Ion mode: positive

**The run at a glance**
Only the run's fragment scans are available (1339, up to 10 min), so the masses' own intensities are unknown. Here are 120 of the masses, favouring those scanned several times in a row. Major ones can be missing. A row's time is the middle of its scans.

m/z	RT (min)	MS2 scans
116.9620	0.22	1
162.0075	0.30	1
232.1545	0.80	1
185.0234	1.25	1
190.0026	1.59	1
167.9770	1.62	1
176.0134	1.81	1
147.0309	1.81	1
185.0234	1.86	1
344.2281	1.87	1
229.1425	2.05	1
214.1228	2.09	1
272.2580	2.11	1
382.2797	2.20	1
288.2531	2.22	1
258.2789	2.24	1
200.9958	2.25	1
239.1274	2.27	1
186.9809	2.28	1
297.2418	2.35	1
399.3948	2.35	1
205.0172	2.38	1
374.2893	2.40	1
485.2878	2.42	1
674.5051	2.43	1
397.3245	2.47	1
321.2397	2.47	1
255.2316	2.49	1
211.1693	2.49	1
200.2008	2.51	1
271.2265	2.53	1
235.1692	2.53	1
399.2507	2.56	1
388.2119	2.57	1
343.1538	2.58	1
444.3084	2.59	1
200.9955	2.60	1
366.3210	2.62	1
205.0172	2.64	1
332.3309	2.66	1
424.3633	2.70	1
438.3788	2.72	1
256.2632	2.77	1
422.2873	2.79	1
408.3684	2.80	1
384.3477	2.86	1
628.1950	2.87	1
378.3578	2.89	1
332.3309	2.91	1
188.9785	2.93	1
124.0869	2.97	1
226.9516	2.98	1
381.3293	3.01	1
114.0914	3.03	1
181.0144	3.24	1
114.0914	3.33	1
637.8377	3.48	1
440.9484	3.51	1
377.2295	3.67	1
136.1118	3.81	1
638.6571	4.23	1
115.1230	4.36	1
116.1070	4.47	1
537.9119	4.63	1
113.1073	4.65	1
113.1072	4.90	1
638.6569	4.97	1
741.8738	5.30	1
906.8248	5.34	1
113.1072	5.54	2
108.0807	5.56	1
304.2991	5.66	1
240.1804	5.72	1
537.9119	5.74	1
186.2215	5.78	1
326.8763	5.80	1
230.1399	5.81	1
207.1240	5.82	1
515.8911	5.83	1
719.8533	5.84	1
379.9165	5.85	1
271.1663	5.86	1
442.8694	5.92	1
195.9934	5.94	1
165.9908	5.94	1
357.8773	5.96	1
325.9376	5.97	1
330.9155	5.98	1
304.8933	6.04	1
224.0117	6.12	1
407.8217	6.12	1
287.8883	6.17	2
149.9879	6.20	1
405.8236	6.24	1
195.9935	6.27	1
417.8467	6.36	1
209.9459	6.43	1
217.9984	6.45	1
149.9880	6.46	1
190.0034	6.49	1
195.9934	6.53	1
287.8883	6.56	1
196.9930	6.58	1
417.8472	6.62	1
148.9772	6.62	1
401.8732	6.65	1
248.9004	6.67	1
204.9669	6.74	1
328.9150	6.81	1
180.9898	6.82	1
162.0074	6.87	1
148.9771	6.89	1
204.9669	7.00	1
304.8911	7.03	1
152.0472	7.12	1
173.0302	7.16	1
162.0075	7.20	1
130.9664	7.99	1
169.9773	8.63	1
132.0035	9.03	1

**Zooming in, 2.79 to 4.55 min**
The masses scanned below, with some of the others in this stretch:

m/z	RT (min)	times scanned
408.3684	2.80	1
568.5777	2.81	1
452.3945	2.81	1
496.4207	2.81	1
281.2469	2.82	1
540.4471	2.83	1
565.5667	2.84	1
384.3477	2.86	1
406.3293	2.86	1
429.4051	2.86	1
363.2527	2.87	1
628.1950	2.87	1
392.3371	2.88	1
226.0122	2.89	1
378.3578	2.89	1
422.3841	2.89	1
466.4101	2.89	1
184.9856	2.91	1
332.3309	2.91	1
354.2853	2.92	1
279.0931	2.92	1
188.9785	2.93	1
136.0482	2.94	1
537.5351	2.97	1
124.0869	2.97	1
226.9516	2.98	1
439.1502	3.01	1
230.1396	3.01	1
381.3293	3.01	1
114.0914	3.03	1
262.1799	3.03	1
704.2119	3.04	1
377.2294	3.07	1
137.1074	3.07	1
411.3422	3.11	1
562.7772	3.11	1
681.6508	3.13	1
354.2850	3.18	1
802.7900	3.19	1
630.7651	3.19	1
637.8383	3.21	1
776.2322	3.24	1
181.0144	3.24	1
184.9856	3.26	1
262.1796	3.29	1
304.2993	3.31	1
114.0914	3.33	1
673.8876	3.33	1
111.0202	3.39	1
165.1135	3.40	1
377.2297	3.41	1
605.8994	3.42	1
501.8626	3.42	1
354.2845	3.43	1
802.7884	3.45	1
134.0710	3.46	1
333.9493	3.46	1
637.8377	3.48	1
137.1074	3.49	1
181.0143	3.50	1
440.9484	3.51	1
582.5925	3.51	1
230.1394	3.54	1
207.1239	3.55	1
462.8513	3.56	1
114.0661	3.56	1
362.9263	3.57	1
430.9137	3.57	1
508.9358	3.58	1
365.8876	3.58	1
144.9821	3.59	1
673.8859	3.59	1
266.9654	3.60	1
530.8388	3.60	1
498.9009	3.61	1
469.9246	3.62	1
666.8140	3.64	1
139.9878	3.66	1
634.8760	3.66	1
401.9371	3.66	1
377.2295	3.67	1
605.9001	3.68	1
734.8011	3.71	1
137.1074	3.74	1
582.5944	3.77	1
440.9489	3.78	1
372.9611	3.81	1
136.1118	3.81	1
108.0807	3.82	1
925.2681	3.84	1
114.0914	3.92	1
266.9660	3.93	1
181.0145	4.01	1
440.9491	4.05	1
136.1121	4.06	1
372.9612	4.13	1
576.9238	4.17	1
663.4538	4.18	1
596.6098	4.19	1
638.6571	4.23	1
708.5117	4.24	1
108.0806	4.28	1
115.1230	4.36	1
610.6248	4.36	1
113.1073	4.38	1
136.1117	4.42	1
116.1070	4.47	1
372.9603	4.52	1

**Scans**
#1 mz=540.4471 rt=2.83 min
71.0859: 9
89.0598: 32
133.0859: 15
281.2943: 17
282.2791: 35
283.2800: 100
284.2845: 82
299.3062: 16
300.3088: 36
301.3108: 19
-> Ion formula C28H62NO8+; adduct and structure open. A better scan would help confirm this. Much of the strong signal is not assigned to this ion.

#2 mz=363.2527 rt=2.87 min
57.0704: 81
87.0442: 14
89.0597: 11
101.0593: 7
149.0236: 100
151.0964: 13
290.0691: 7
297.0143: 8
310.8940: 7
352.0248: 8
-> Tentatively Diheptyl phthalate, CCCCCCCOC(=O)c1ccccc1C(=O)OCCCCCCC or a related isomer (C22H34O4, [M+H]+).
Assigned peaks:
  m/z 151.0964 C6H15O4+
  m/z 149.0236 C8H5O3+
  m/z 101.0593 C5H9O2+
  m/z 87.0442 C4H7O2+
  m/z 57.0704 C4H9+

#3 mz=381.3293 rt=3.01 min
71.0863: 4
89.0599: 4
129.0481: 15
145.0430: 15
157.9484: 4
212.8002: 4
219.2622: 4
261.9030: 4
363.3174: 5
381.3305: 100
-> Unassigned.

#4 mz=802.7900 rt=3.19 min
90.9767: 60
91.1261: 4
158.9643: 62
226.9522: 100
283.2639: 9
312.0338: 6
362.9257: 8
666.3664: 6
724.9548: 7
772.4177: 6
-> Likely salt cluster ion: C9H13O20Cl2Na11K+.

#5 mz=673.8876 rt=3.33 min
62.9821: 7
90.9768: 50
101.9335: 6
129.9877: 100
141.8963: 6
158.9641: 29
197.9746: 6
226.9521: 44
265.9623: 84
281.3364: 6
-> Likely inorganic or metal-containing ion.

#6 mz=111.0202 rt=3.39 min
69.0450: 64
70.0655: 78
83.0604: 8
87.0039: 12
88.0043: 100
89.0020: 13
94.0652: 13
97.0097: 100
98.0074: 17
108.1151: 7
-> Unassigned.

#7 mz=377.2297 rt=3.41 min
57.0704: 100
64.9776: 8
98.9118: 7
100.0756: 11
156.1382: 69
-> Tentative composition C20H34NaO5+. Another ion of the same compound would help confirm this.
Assigned peaks:
  m/z 57.0704 C4H9+

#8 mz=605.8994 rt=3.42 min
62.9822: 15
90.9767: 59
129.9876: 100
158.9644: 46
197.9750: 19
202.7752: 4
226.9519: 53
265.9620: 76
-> Likely inorganic or metal-containing ion.

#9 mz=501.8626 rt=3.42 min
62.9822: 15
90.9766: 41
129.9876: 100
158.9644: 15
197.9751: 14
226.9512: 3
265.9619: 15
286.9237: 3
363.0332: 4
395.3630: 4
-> Likely inorganic or metal-containing ion.

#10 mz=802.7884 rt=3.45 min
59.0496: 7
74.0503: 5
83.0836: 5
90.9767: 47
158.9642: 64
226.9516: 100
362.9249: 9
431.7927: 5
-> Likely salt cluster ion: C9H13O20Cl2Na11K+.

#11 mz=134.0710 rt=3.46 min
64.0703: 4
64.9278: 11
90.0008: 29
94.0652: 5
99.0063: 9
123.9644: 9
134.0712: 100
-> Tentative composition C7H8N3+. A better scan would help confirm this.

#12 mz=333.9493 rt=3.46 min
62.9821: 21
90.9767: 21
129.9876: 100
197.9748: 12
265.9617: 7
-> Likely inorganic or metal-containing ion.

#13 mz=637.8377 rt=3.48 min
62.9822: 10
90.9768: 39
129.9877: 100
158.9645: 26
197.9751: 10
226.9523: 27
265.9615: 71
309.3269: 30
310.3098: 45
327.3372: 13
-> Likely inorganic or metal-containing ion.

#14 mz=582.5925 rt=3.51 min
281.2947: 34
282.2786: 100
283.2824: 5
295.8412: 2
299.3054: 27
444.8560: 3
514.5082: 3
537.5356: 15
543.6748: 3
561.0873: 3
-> Tentatively N-[2-(hexadecanoylamino)ethyl]octadecanamide, CCCCCCCCCCCCCCCCCC(=O)NCCNC(=O)CCCCCCCCCCCCCCC or a related isomer (C36H72N2O2, [M+NH4]+).
Assigned peaks:
  m/z 537.5356 C34H69N2O2+ (C2H7N lost)
  m/z 299.3054 C18H39N2O+
  m/z 282.2786 C18H36NO+
  m/z 281.2947 C18H37N2+

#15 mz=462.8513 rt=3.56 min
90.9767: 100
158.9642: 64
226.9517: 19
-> Likely salt cluster ion: C4H8O10Cl2Na6K+.

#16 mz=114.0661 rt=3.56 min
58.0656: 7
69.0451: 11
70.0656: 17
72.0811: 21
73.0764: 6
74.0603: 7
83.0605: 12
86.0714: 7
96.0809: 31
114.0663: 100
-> Ion C4H8N3O+, likely [M+H]+ of C4H7N3O; structure open.

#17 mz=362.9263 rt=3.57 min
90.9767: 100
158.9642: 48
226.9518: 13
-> Likely salt cluster ion.

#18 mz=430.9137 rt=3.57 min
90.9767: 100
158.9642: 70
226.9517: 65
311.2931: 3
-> Likely salt cluster ion.

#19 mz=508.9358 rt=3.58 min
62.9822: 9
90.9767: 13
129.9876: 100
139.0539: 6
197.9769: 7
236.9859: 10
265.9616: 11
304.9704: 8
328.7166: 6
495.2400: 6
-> Likely inorganic or metal-containing ion.

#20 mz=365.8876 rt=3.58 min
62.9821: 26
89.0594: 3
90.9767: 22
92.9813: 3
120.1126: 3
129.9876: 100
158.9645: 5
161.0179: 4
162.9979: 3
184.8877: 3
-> Likely inorganic or metal-containing ion. A better scan would help confirm this.

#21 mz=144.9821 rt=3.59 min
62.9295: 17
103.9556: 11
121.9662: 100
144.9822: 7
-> Likely inorganic or metal-containing ion.

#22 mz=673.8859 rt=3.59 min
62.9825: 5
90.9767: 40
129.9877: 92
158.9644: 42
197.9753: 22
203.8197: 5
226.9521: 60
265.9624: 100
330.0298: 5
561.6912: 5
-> Likely inorganic or metal-containing ion.

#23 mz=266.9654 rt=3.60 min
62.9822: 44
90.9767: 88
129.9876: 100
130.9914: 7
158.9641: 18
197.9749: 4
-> Likely inorganic or metal-containing ion.

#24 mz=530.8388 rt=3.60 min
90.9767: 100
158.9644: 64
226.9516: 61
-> Likely salt cluster ion: C5H9O12Cl2Na7K+.

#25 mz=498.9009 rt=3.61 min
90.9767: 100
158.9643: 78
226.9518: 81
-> Likely salt cluster ion.

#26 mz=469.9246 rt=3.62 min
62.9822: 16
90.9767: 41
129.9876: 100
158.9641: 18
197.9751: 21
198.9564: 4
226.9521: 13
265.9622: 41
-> Likely inorganic or metal-containing ion.

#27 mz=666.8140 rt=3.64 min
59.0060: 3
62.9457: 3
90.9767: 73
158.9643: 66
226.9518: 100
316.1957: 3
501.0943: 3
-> Likely inorganic or metal-containing ion.

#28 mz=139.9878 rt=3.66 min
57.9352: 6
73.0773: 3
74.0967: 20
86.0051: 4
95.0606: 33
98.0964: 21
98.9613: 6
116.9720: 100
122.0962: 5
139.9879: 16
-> Likely inorganic or metal-containing ion. A better scan would help confirm this.

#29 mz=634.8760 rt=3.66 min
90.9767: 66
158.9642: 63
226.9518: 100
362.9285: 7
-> Likely salt cluster ion.

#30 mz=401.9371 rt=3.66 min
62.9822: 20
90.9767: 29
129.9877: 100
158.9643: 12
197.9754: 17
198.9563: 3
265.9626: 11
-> Likely inorganic or metal-containing ion.

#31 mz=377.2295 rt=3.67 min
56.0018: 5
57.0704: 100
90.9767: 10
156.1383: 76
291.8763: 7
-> Ion C20H34NaO5+, likely [M+Na]+ of C20H34O5; structure open. Another ion of the same compound would help confirm this.
Assigned peaks:
  m/z 57.0704 C4H9+

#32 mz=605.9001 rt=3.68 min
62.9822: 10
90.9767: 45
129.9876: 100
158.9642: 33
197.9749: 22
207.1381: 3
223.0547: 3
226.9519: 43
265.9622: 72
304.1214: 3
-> Likely inorganic or metal-containing ion.

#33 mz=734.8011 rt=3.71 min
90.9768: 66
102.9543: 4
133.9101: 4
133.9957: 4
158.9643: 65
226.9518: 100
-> Likely salt cluster ion: C8H4O10Cl2F12Na6K+.

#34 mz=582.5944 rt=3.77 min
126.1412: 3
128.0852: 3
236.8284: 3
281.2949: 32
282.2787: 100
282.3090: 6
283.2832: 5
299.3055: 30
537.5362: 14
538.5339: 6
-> Tentatively N-[2-(hexadecanoylamino)ethyl]octadecanamide, CCCCCCCCCCCCCCCCCC(=O)NCCNC(=O)CCCCCCCCCCCCCCC or a related isomer (C36H72N2O2, [M+NH4]+).
Structure candidates for C36H72N2O2 [M+NH4]+, most likely first:
  N-[2-(hexadecanoylamino)ethyl]octadecanamide, CCCCCCCCCCCCCCCCCC(=O)NCCNC(=O)CCCCCCCCCCCCCCC: 0.41
  other: 0.59
Assigned peaks:
  m/z 538.5339 C33H68N3O2+ (C3H8 lost)
  m/z 537.5362 C34H69N2O2+ (C2H7N lost)
  m/z 299.3055 C18H39N2O+
  m/z 282.2787 C18H36NO+
  m/z 281.2949 C18H37N2+

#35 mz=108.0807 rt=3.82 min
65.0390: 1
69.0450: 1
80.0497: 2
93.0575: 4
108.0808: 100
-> Ion C7H10N+, likely [M+H]+ of C7H9N; structure open.
Structure candidates for C7H9N [M+H]+, most likely first:
  3-ethylpyridine, CCc1cccnc1: 0.22
  4-Methylaniline, Cc1ccc(N)cc1: 0.07
  Benzylamine, NCc1ccccc1: 0.04
  2-ethylpyridine, CCc1ccccn1: 0.03
  other: 0.64
Assigned peaks:
  m/z 108.0808 C7H10N+ (precursor)
  m/z 93.0575 C6H7N+•
  m/z 80.0497 C5H6N+ (C2H4 lost)
  m/z 65.0390 C5H5+ (C2H5N lost)

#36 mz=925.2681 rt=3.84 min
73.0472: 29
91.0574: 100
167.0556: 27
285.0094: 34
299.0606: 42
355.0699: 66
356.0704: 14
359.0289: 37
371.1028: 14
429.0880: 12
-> Likely siloxane background ion.

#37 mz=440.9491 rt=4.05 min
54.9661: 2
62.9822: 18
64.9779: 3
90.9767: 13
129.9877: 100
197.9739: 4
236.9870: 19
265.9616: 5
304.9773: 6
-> Likely inorganic or metal-containing ion.

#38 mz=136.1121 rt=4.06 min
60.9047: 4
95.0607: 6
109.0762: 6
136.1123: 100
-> Ion formula C9H14N+; adduct and structure open.

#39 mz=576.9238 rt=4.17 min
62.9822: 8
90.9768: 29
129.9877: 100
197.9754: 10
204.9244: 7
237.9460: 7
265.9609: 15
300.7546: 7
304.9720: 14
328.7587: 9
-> Likely inorganic or metal-containing ion.

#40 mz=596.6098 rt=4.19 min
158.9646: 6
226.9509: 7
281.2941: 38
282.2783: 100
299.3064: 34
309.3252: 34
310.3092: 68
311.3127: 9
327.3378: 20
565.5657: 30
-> Tentative composition C37H78N3O2+.
Structure candidates for C37H74N2O2 [M+NH4]+, most likely first:
  N-[2-(heptadecanoylamino)ethyl]octadecanamide, CCCCCCCCCCCCCCCCCC(=O)NCCNC(=O)CCCCCCCCCCCCCCCC: 0.31
  other: 0.69
Assigned peaks:
  m/z 565.5657 C36H73N2O2+ (CH5N lost)
  m/z 327.3378 C20H43N2O+
  m/z 310.3092 C20H40NO+
  m/z 309.3252 C20H41N2+
  m/z 299.3064 C18H39N2O+
  m/z 282.2783 C18H36NO+
  m/z 281.2941 C18H37N2+

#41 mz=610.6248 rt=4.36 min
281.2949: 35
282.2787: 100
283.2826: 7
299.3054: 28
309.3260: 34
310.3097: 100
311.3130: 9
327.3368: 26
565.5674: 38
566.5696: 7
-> Tentative formulas, best first: C38H80N3O2+ 0.82. The first would be C38H79N3O2 as [M+H]+. If C38H80N3O2+: assigned ions: 565.5674 C36H73N2O2+, 327.3368 C20H43N2O+, 310.3097 C20H40NO+, 309.3260 C20H41N2+, 299.3054 C18H39N2O+, 282.2787 C18H36NO+, 281.2949 C18H37N2+. Precursor loses C2H7N to 565.5674.

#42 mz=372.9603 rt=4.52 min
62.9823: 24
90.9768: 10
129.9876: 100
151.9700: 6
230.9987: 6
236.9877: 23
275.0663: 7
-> Likely inorganic or metal-containing ion.

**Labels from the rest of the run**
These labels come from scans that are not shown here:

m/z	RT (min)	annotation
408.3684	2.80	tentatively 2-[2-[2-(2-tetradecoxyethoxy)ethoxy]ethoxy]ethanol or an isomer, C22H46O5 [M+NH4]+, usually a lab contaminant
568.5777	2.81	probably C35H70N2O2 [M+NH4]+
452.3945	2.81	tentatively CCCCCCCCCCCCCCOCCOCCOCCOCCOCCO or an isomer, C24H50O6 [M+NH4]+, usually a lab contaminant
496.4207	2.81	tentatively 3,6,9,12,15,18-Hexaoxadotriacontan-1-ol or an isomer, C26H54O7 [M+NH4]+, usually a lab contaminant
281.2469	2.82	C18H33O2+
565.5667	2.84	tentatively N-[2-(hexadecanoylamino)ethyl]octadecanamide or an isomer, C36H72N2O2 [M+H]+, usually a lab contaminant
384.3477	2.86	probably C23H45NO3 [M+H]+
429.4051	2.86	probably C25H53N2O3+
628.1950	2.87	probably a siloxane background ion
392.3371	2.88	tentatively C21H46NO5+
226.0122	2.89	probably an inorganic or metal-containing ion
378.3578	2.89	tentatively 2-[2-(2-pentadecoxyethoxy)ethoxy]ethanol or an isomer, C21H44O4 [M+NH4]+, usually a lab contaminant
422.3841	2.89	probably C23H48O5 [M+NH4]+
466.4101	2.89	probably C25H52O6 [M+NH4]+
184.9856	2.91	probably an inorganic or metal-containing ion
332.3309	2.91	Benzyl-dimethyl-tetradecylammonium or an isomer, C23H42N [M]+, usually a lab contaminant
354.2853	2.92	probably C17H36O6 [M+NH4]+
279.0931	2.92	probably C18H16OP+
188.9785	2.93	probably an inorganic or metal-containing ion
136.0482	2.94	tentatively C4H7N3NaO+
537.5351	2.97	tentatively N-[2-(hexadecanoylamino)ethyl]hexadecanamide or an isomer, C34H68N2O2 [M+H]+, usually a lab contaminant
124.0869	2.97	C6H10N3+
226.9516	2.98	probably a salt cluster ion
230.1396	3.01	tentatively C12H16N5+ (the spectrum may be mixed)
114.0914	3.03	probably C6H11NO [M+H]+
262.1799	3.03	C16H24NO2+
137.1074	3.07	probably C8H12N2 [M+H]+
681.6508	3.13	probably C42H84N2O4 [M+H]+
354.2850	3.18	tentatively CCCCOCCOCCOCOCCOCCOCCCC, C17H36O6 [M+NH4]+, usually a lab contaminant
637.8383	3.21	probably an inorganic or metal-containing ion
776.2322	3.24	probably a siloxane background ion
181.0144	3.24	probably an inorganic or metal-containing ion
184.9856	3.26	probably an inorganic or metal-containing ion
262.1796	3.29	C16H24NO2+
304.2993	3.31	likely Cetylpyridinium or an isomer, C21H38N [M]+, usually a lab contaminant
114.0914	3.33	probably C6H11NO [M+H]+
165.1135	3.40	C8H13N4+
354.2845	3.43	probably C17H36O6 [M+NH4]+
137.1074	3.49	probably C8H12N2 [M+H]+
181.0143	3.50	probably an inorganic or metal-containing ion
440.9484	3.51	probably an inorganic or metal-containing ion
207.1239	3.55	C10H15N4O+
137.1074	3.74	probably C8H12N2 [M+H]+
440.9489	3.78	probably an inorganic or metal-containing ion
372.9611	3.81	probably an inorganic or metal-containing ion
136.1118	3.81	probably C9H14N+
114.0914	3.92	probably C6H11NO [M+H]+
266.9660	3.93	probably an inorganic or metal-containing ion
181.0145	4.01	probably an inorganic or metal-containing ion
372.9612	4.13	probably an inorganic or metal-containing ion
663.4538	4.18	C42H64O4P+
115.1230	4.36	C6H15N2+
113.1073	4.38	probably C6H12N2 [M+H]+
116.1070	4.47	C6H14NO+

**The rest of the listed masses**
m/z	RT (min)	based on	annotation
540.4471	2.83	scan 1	probably C28H62NO8+ (the spectrum may be mixed), in a PEG-type series, so probably a contaminant
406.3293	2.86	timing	probably [M+Na]+ of the molecule that gives 384.3477 (C23H45NO3)
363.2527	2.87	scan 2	tentatively Diheptyl phthalate or an isomer, C22H34O4 [M+H]+, usually a lab contaminant
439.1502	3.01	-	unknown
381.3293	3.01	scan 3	unknown
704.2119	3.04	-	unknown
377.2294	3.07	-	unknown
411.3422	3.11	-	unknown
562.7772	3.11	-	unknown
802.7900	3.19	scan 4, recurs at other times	probably a salt cluster ion (perhaps background, or a peak's tail)
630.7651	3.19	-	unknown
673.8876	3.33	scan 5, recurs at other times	probably an inorganic or metal-containing ion (perhaps background, or a peak's tail)
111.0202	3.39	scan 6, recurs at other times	unknown (perhaps background, or a peak's tail)
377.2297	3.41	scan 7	tentatively C20H34NaO5+
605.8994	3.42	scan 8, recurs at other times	probably an inorganic or metal-containing ion (perhaps background, or a peak's tail)
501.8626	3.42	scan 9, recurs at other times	probably an inorganic or metal-containing ion (perhaps background, or a peak's tail)
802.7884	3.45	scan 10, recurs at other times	probably a salt cluster ion (perhaps background, or a peak's tail)
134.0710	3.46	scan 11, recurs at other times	tentatively C7H8N3+ (perhaps background, or a peak's tail)
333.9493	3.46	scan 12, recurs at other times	probably an inorganic or metal-containing ion (perhaps background, or a peak's tail)
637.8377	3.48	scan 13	probably an inorganic or metal-containing ion
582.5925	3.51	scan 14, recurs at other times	tentatively N-[2-(hexadecanoylamino)ethyl]octadecanamide or an isomer, C36H72N2O2 [M+NH4]+, usually a lab contaminant (perhaps background, or a peak's tail)
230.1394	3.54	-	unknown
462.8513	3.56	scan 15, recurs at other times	probably a salt cluster ion (perhaps background, or a peak's tail)
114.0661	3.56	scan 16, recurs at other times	probably C4H7N3O [M+H]+ (perhaps background, or a peak's tail)
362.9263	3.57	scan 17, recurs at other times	probably a salt cluster ion (perhaps background, or a peak's tail)
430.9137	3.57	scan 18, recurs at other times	probably a salt cluster ion (perhaps background, or a peak's tail)
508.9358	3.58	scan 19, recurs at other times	probably an inorganic or metal-containing ion (perhaps background, or a peak's tail)
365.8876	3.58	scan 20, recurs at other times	probably an inorganic or metal-containing ion (perhaps background, or a peak's tail)
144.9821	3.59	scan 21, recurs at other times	probably an inorganic or metal-containing ion (perhaps background, or a peak's tail)
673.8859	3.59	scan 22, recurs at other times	probably an inorganic or metal-containing ion (perhaps background, or a peak's tail)
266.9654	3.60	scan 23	probably an inorganic or metal-containing ion
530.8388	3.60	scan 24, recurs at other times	probably a salt cluster ion (perhaps background, or a peak's tail)
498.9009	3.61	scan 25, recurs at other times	probably a salt cluster ion (perhaps background, or a peak's tail)
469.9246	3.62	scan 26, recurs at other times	probably an inorganic or metal-containing ion (perhaps background, or a peak's tail)
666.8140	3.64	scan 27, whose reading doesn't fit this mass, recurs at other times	unknown (perhaps background, or a peak's tail)
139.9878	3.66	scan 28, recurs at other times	probably an inorganic or metal-containing ion (perhaps background, or a peak's tail)
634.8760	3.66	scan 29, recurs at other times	probably a salt cluster ion (perhaps background, or a peak's tail)
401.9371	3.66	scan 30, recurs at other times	probably an inorganic or metal-containing ion (perhaps background, or a peak's tail)
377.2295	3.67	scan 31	probably C20H34O5 [M+Na]+
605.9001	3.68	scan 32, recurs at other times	probably an inorganic or metal-containing ion (perhaps background, or a peak's tail)
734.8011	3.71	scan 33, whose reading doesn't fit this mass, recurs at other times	unknown (perhaps background, or a peak's tail)
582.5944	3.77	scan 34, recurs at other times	tentatively N-[2-(hexadecanoylamino)ethyl]octadecanamide or an isomer, C36H72N2O2 [M+NH4]+, usually a lab contaminant (perhaps background, or a peak's tail)
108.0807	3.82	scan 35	probably C7H9N [M+H]+
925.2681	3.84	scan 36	probably a siloxane background ion
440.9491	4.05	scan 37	probably an inorganic or metal-containing ion
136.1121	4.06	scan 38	probably C9H14N+
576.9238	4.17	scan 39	probably an inorganic or metal-containing ion
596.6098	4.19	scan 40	tentatively C37H78N3O2+
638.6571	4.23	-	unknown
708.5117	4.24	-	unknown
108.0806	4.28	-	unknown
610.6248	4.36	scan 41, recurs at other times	unknown (perhaps background, or a peak's tail)
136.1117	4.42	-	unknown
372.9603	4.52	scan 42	probably an inorganic or metal-containing ion

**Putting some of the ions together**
- At 2.86 min, 2 masses probably come from one molecule, C23H45NO3: 384.3477 [M+H]+ and 406.3293 [M+Na]+.